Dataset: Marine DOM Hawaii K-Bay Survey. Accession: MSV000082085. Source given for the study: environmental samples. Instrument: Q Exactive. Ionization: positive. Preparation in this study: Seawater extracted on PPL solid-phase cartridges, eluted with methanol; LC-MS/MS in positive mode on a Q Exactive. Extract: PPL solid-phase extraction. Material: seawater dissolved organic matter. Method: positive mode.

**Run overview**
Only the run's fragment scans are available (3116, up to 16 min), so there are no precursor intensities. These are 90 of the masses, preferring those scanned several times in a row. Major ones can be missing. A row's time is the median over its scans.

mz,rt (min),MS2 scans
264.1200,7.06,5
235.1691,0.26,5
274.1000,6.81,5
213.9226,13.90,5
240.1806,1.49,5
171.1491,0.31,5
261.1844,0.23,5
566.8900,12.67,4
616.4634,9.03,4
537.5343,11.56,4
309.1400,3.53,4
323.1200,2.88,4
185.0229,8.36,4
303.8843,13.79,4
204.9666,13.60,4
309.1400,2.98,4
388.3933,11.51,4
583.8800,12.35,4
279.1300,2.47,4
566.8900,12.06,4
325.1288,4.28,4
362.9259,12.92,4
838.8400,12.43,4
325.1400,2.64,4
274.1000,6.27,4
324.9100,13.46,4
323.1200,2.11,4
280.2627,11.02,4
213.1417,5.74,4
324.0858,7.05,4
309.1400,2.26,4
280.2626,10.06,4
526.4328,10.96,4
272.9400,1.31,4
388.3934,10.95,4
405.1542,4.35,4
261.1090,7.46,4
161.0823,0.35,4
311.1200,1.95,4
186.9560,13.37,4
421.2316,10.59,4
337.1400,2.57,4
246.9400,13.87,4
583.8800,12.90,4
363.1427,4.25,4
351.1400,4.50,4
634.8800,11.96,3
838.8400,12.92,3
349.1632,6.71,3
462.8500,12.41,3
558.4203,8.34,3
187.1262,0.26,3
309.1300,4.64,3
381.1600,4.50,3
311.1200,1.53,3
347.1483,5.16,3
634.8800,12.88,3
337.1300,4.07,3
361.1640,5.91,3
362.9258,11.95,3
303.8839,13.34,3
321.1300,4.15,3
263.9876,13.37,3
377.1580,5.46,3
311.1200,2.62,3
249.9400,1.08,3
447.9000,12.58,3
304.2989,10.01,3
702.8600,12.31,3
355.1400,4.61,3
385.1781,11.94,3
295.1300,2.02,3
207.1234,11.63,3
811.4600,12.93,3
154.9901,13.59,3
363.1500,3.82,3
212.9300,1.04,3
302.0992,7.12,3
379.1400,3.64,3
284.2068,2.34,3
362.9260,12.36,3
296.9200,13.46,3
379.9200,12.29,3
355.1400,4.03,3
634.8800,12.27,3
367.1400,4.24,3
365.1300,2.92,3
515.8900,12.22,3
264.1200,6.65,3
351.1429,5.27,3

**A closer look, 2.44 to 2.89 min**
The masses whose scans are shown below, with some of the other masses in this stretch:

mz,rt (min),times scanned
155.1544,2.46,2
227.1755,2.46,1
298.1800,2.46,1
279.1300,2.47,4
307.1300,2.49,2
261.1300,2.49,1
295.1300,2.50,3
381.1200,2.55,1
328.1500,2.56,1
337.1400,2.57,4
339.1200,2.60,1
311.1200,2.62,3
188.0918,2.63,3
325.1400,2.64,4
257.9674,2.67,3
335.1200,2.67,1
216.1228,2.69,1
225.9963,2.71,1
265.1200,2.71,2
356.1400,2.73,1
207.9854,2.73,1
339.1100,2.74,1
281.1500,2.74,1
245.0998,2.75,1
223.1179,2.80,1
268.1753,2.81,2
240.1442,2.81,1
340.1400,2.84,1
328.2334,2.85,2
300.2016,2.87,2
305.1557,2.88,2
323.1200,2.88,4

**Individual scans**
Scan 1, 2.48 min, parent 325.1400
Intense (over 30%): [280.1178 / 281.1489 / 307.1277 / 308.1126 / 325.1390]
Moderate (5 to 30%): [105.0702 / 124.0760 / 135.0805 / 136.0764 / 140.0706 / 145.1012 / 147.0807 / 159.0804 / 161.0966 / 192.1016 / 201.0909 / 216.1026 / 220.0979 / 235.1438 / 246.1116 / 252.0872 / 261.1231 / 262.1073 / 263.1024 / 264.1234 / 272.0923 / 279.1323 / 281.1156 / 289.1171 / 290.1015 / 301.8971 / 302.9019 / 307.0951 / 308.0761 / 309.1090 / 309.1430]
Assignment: Likely formula C15H20N2O6 ([M+H]+, ion C15H21N2O6+).
Annotated peaks:
  105.0702: C8H9+
  124.0760: C7H10NO+
  135.0805: C9H11O+
  136.0764: C8H10NO+
  140.0706: C7H10NO2+
  145.1012: C11H13+
  147.0807: C10H11O+
  159.0804: C11H11O+
  161.0966: C11H13O+
  192.1016: C11H14NO2+
  201.0909: C13H13O2+
  216.1026: C13H14NO2+
  220.0979: C12H14NO3+
  235.1438: C13H19N2O2+ (C2H2O4 lost)
  246.1116: C14H16NO3+ (CH5NO3 lost)
  252.0872: C12H14NO5+ (C3H7NO lost)
  261.1231: C14H17N2O3+ (CH2O2 + H2O lost)
  262.1073: C14H16NO4+ (CH5NO2 lost)
  263.1024: C13H15N2O4+ (C2H6O2 lost)
  264.1234: C14H18NO4+ (CH3NO2 lost)
  272.0923: C15H14NO4+ (2 H2O + NH3 lost)
  280.1178: C14H18NO5+ (CH3NO lost)
  281.1489: C14H21N2O4+ (CO2 lost)
  289.1171: C15H17N2O4+ (2 H2O lost)
  290.1015: C15H16NO5+ (H2O + NH3 lost)
  307.1277: C15H19N2O5+ (H2O lost)
  308.1126: C15H18NO6+ (NH3 lost)
  309.1090: C14H17N2O6+ (CH4 lost)
  325.1390: precursor

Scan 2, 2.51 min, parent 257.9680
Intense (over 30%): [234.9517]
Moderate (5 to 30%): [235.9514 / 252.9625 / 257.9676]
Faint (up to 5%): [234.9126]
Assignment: Reads as inorganic or metal-containing ion. This scan alone may not settle the call.

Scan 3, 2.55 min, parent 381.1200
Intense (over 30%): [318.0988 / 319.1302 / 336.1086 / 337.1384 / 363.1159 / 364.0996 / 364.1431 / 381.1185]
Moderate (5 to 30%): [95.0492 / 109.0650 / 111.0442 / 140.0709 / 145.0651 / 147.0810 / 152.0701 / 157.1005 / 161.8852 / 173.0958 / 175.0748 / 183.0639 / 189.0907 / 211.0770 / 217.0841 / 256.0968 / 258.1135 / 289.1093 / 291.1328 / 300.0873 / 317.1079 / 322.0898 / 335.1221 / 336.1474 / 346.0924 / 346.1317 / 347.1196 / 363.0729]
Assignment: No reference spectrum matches. No confident formula. Low-mass fragments fit 157.1005 C12H13+, 140.0709 C7H10NO2+, 111.0442 C6H7O2+, 109.0650 C7H9O+, 95.0492 C6H7O+.

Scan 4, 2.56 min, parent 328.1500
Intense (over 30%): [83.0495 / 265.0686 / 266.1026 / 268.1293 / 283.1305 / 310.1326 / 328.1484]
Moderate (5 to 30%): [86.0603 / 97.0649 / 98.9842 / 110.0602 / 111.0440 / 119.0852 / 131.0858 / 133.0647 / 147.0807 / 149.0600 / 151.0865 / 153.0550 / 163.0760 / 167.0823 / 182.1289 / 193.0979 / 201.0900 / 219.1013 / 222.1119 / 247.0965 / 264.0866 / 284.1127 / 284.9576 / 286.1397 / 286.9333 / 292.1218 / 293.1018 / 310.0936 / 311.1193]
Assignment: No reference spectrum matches. No confident formula. Neutral losses: C2H2O to 286.1397, C2H4O2 to 268.1293. Low-mass fragments fit 153.0550 C8H9O3+, 131.0858 C10H11+, 119.0852 C9H11+, 110.0602 C6H8NO+, 97.0649 C6H9O+, 86.0603 C4H8NO+, 83.0495 C5H7O+.

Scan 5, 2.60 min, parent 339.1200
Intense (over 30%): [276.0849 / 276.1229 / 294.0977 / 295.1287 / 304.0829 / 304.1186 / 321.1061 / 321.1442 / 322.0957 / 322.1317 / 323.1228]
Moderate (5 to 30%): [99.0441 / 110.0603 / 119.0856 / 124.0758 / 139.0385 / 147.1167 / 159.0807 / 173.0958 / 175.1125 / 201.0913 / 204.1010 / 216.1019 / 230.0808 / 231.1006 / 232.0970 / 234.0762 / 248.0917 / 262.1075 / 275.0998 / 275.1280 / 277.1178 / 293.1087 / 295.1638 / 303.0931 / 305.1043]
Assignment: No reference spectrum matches. No confident formula. Neutral losses: H2O + NH3 to 304.0829. Low-mass fragments fit 147.1167 C11H15+, 124.0758 C7H10NO+, 119.0856 C9H11+, 110.0603 C6H8NO+, 99.0441 C5H7O2+.

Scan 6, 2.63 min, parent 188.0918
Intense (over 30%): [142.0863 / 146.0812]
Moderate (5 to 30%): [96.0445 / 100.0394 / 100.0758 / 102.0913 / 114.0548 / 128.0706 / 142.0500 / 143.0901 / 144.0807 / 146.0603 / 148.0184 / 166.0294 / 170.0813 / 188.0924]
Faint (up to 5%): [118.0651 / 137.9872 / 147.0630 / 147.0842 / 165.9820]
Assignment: Composition C8H14NO4+; not identified further.
Annotated peaks:
  96.0445: C5H6NO+ (C3H8O3 lost)
  100.0394: C4H6NO2+ (C4H8O2 lost)
  100.0758: C5H10NO+ (C3H4O3 lost)
  102.0913: C5H12NO+ (C3H2O3 lost)
  114.0548: C5H8NO2+ (C3H6O2 lost)
  128.0706: C6H10NO2+ (C2H4O2 lost)
  142.0500: C6H8NO3+ (C2H6O lost)
  142.0863: C7H12NO2+ (CH2O2 lost)
  146.0812: C6H12NO3+ (C2H2O lost)
  170.0813: C8H12NO3+ (H2O lost)
  188.0924: precursor

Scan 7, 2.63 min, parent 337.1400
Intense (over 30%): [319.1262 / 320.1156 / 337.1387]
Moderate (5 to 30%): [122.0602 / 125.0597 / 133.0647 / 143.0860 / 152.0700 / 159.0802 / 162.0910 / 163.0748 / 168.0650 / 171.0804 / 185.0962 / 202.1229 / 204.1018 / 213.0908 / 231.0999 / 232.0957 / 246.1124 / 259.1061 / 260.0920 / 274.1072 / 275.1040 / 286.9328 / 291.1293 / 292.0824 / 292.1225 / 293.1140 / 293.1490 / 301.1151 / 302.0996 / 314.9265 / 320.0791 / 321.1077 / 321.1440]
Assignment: Ion formula probably C16H21N2O6+. The call may need more than this one scan.
Annotated peaks:
  122.0602: C7H8NO+
  125.0597: C7H9O2+
  133.0647: C9H9O+
  143.0860: C11H11+
  152.0700: C8H10NO2+
  159.0802: C11H11O+
  162.0910: C10H12NO+
  163.0748: C10H11O2+
  168.0650: C8H10NO3+
  171.0804: C12H11O+
  185.0962: C13H13O+
  202.1229: C13H16NO+
  204.1018: C12H14NO2+
  213.0908: C14H13O2+
  232.0957: C13H14NO3+
  246.1124: C14H16NO3+ (C2H5NO3 lost)
  259.1061: C11H17NO6+•
  260.0920: C14H14NO4+ (C2H7NO2 lost)
  274.1072: C15H16NO4+ (CH5NO2 lost)
  275.1040: C14H15N2O4+ (C2H6O2 lost)
  292.0824: C14H14NO6+ (C2H7N lost)
  293.1140: C14H17N2O5+ (C2H4O lost)
  293.1490: C15H21N2O4+ (CO2 lost)
  321.1077: C15H17N2O6+ (CH4 lost)
  337.1387: precursor

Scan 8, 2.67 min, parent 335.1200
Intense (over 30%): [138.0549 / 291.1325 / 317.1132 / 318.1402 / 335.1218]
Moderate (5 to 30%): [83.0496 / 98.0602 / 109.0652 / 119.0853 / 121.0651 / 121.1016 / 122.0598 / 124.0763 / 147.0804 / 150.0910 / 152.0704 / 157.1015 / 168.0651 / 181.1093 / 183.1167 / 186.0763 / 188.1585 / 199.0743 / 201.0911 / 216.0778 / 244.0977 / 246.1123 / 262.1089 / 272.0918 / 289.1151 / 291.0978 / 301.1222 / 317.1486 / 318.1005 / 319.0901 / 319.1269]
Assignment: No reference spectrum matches. No confident formula. Neutral losses: CH2O2 to 289.1151. Low-mass fragments fit 157.1015 C12H13+, 138.0549 C7H8NO2+, 124.0763 C7H10NO+, 121.1016 C9H13+, 121.0651 C8H9O+, 119.0853 C9H11+, 109.0652 C7H9O+, 98.0602 C5H8NO+, 83.0496 C5H7O+.

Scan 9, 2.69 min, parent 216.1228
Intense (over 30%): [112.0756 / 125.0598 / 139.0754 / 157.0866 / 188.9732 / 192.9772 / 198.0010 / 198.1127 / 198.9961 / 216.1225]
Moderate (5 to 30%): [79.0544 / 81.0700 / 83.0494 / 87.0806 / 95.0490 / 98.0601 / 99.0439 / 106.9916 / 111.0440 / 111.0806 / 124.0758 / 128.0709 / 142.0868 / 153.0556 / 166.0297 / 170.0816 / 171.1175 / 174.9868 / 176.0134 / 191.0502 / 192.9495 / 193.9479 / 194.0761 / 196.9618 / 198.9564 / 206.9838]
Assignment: Composition C10H18NO4+; not identified further.
Annotated peaks:
  79.0544: C6H7+
  81.0700: C6H9+
  83.0494: C5H7O+
  87.0806: C5H11O+
  95.0490: C6H7O+
  99.0439: C5H7O2+
  111.0440: C6H7O2+
  111.0806: C7H11O+
  125.0598: C7H9O2+ (C3H9NO2 lost)
  139.0754: C8H11O2+ (C2H7NO2 lost)
  153.0556: C8H9O3+
  157.0866: C8H13O3+ (C2H5NO lost)
  170.0816: C8H12NO3+ (C2H6O lost)
  198.1127: C10H16NO3+ (H2O lost)
  216.1225: precursor

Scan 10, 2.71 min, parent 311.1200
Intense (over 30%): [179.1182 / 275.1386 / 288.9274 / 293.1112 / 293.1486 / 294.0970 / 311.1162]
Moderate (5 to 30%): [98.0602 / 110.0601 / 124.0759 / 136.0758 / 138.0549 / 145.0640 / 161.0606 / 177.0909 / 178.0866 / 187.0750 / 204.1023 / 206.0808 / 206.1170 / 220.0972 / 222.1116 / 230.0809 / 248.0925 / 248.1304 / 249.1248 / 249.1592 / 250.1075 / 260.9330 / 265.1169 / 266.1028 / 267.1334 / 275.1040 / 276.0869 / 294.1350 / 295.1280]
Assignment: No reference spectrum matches. No confident formula. Low-mass fragments fit 136.0758 C8H10NO+, 124.0759 C7H10NO+, 110.0601 C6H8NO+, 98.0602 C5H8NO+.

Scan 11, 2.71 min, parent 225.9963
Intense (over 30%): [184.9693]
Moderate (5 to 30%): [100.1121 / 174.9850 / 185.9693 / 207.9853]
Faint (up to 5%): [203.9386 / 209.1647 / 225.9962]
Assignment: Reads as inorganic or metal-containing ion.

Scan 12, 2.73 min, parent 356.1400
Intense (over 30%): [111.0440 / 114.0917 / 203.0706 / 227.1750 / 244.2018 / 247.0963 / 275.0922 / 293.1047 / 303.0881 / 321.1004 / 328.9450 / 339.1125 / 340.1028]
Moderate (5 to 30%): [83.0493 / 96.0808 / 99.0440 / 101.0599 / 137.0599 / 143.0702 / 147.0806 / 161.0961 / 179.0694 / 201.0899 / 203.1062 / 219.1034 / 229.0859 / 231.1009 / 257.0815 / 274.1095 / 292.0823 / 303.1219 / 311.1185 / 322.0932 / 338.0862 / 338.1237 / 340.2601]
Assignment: Ion formula probably C19H19FN3O3+.
Annotated peaks:
  83.0493: C5H7O+
  96.0808: C6H10N+
  99.0440: C5H7O2+
  101.0599: C5H9O2+
  111.0440: C6H7O2+
  114.0917: C6H12NO+
  137.0599: C8H9O2+
  143.0702: C7H11O3+
  161.0961: C11H13O+
  179.0694: C10H11O3+
  203.0706: C12H11O3+
  203.1062: C13H15O2+
  219.1034: C16H13N+•
  229.0859: C14H13O3+
  231.1009: C14H15O3+
  247.0963: C12H13N3O3+•
  274.1095: C18H14N2O+•
  293.1047: C18H15NO3+•
  311.1185: C18H16FN2O2+ (CH3NO lost)
  339.1125: C19H16FN2O3+ (NH3 lost)

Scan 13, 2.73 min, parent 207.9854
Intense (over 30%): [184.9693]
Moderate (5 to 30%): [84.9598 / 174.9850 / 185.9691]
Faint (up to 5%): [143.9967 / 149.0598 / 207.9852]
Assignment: Reads as inorganic or metal-containing ion.

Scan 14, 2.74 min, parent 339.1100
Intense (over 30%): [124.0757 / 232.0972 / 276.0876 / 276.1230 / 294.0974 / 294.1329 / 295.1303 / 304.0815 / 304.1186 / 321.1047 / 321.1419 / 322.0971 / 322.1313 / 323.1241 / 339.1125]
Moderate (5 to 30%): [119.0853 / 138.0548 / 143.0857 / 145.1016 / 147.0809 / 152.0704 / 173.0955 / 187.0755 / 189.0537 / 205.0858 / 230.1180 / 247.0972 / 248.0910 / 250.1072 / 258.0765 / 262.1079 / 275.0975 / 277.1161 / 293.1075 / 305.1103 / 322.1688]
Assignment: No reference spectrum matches. No confident formula. Low-mass fragments fit 145.1016 C11H13+, 143.0857 C11H11+, 124.0757 C7H10NO+, 119.0853 C9H11+.

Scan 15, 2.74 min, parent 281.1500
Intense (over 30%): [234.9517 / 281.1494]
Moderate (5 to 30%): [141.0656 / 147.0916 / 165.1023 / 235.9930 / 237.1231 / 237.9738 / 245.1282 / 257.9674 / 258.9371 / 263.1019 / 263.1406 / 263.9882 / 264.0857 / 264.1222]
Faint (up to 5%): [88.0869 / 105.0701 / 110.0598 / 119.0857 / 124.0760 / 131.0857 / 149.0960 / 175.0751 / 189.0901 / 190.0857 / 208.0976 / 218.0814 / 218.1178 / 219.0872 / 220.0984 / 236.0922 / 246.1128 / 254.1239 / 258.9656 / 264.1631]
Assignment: Ion formula probably C14H21N2O4+. This scan alone may not settle the call.

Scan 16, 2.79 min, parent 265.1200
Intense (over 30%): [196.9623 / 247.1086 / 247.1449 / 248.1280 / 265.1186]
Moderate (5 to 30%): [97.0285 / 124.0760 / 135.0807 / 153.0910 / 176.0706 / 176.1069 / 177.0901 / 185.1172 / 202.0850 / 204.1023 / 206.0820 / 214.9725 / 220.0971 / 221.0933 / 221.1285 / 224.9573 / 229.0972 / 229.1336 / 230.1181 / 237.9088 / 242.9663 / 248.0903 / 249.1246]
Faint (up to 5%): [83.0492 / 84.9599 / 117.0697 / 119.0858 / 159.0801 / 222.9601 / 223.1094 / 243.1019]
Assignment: Likely formula C13H16N2O4 ([M+H]+, ion C13H17N2O4+).

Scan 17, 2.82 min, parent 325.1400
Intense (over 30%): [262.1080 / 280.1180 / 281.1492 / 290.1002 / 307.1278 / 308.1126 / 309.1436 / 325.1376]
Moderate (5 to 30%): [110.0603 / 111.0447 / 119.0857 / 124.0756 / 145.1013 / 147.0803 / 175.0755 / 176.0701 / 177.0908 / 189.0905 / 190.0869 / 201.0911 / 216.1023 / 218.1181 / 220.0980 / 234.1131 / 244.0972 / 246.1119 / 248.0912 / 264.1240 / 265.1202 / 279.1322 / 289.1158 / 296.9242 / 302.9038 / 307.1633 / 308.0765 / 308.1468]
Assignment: Likely formula C15H20N2O6 ([M+H]+, ion C15H21N2O6+).
Annotated peaks:
  110.0603: C6H8NO+
  111.0447: C6H7O2+
  119.0857: C9H11+
  124.0756: C7H10NO+
  145.1013: C11H13+
  147.0803: C10H11O+
  175.0755: C11H11O2+
  176.0701: C10H10NO2+
  177.0908: C11H13O2+
  189.0905: C12H13O2+
  190.0869: C11H12NO2+
  201.0911: C13H13O2+
  216.1023: C13H14NO2+
  218.1181: C13H16NO2+
  220.0980: C12H14NO3+
  234.1131: C13H16NO3+ (C2H5NO3 lost)
  244.0972: C14H14NO3+
  246.1119: C14H16NO3+ (CH5NO3 lost)
  248.0912: C13H14NO4+ (C2H7NO2 lost)
  262.1080: C14H16NO4+ (CH5NO2 lost)
  264.1240: C14H18NO4+ (CH3NO2 lost)
  280.1180: C14H18NO5+ (CH3NO lost)
  281.1492: C14H21N2O4+ (CO2 lost)
  307.1278: C15H19N2O5+ (H2O lost)
  308.1126: C15H18NO6+ (NH3 lost)
  325.1376: precursor

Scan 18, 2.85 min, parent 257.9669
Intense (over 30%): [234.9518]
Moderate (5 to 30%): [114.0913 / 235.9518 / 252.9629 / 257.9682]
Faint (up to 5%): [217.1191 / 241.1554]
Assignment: Reads as inorganic or metal-containing ion. This scan alone may not settle the call.

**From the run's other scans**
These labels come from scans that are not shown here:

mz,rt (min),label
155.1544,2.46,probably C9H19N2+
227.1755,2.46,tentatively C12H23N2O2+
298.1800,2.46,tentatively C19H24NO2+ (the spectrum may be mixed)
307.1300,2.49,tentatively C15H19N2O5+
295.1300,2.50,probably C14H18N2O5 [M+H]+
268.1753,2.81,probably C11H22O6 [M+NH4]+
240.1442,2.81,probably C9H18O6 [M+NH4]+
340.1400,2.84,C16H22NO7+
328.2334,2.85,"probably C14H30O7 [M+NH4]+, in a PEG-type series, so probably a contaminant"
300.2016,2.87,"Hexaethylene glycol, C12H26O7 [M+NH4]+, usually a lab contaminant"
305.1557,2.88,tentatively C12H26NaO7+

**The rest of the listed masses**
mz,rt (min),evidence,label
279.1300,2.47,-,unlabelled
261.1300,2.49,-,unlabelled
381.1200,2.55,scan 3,unlabelled
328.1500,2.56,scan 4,unlabelled
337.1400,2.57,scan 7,tentatively C16H21N2O6+
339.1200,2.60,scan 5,unlabelled
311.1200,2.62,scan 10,unlabelled
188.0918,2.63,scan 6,C8H14NO4+
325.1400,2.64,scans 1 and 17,probably C15H20N2O6 [M+H]+
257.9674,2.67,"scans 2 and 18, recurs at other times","probably an inorganic or metal-containing ion (perhaps background, or a peak's tail)"
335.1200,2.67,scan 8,unlabelled
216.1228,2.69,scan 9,C10H18NO4+
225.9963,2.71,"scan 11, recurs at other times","probably an inorganic or metal-containing ion (perhaps background, or a peak's tail)"
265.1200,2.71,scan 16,probably C13H16N2O4 [M+H]+
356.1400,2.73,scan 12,tentatively C19H19FN3O3+
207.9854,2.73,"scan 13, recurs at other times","probably an inorganic or metal-containing ion (perhaps background, or a peak's tail)"
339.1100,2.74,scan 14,unlabelled
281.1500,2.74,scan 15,tentatively C14H21N2O4+
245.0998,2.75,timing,probably [M+Na]+ of the molecule that gives 240.1442 (C9H18O6)
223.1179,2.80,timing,probably [M+H]+ of the molecule that gives 240.1442 (C9H18O6)
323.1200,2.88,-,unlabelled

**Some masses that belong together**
- At 2.81 min, 3 masses probably come from one molecule, C9H18O6: 240.1442 [M+NH4]+, 223.1179 [M+H]+ and 245.0998 [M+Na]+.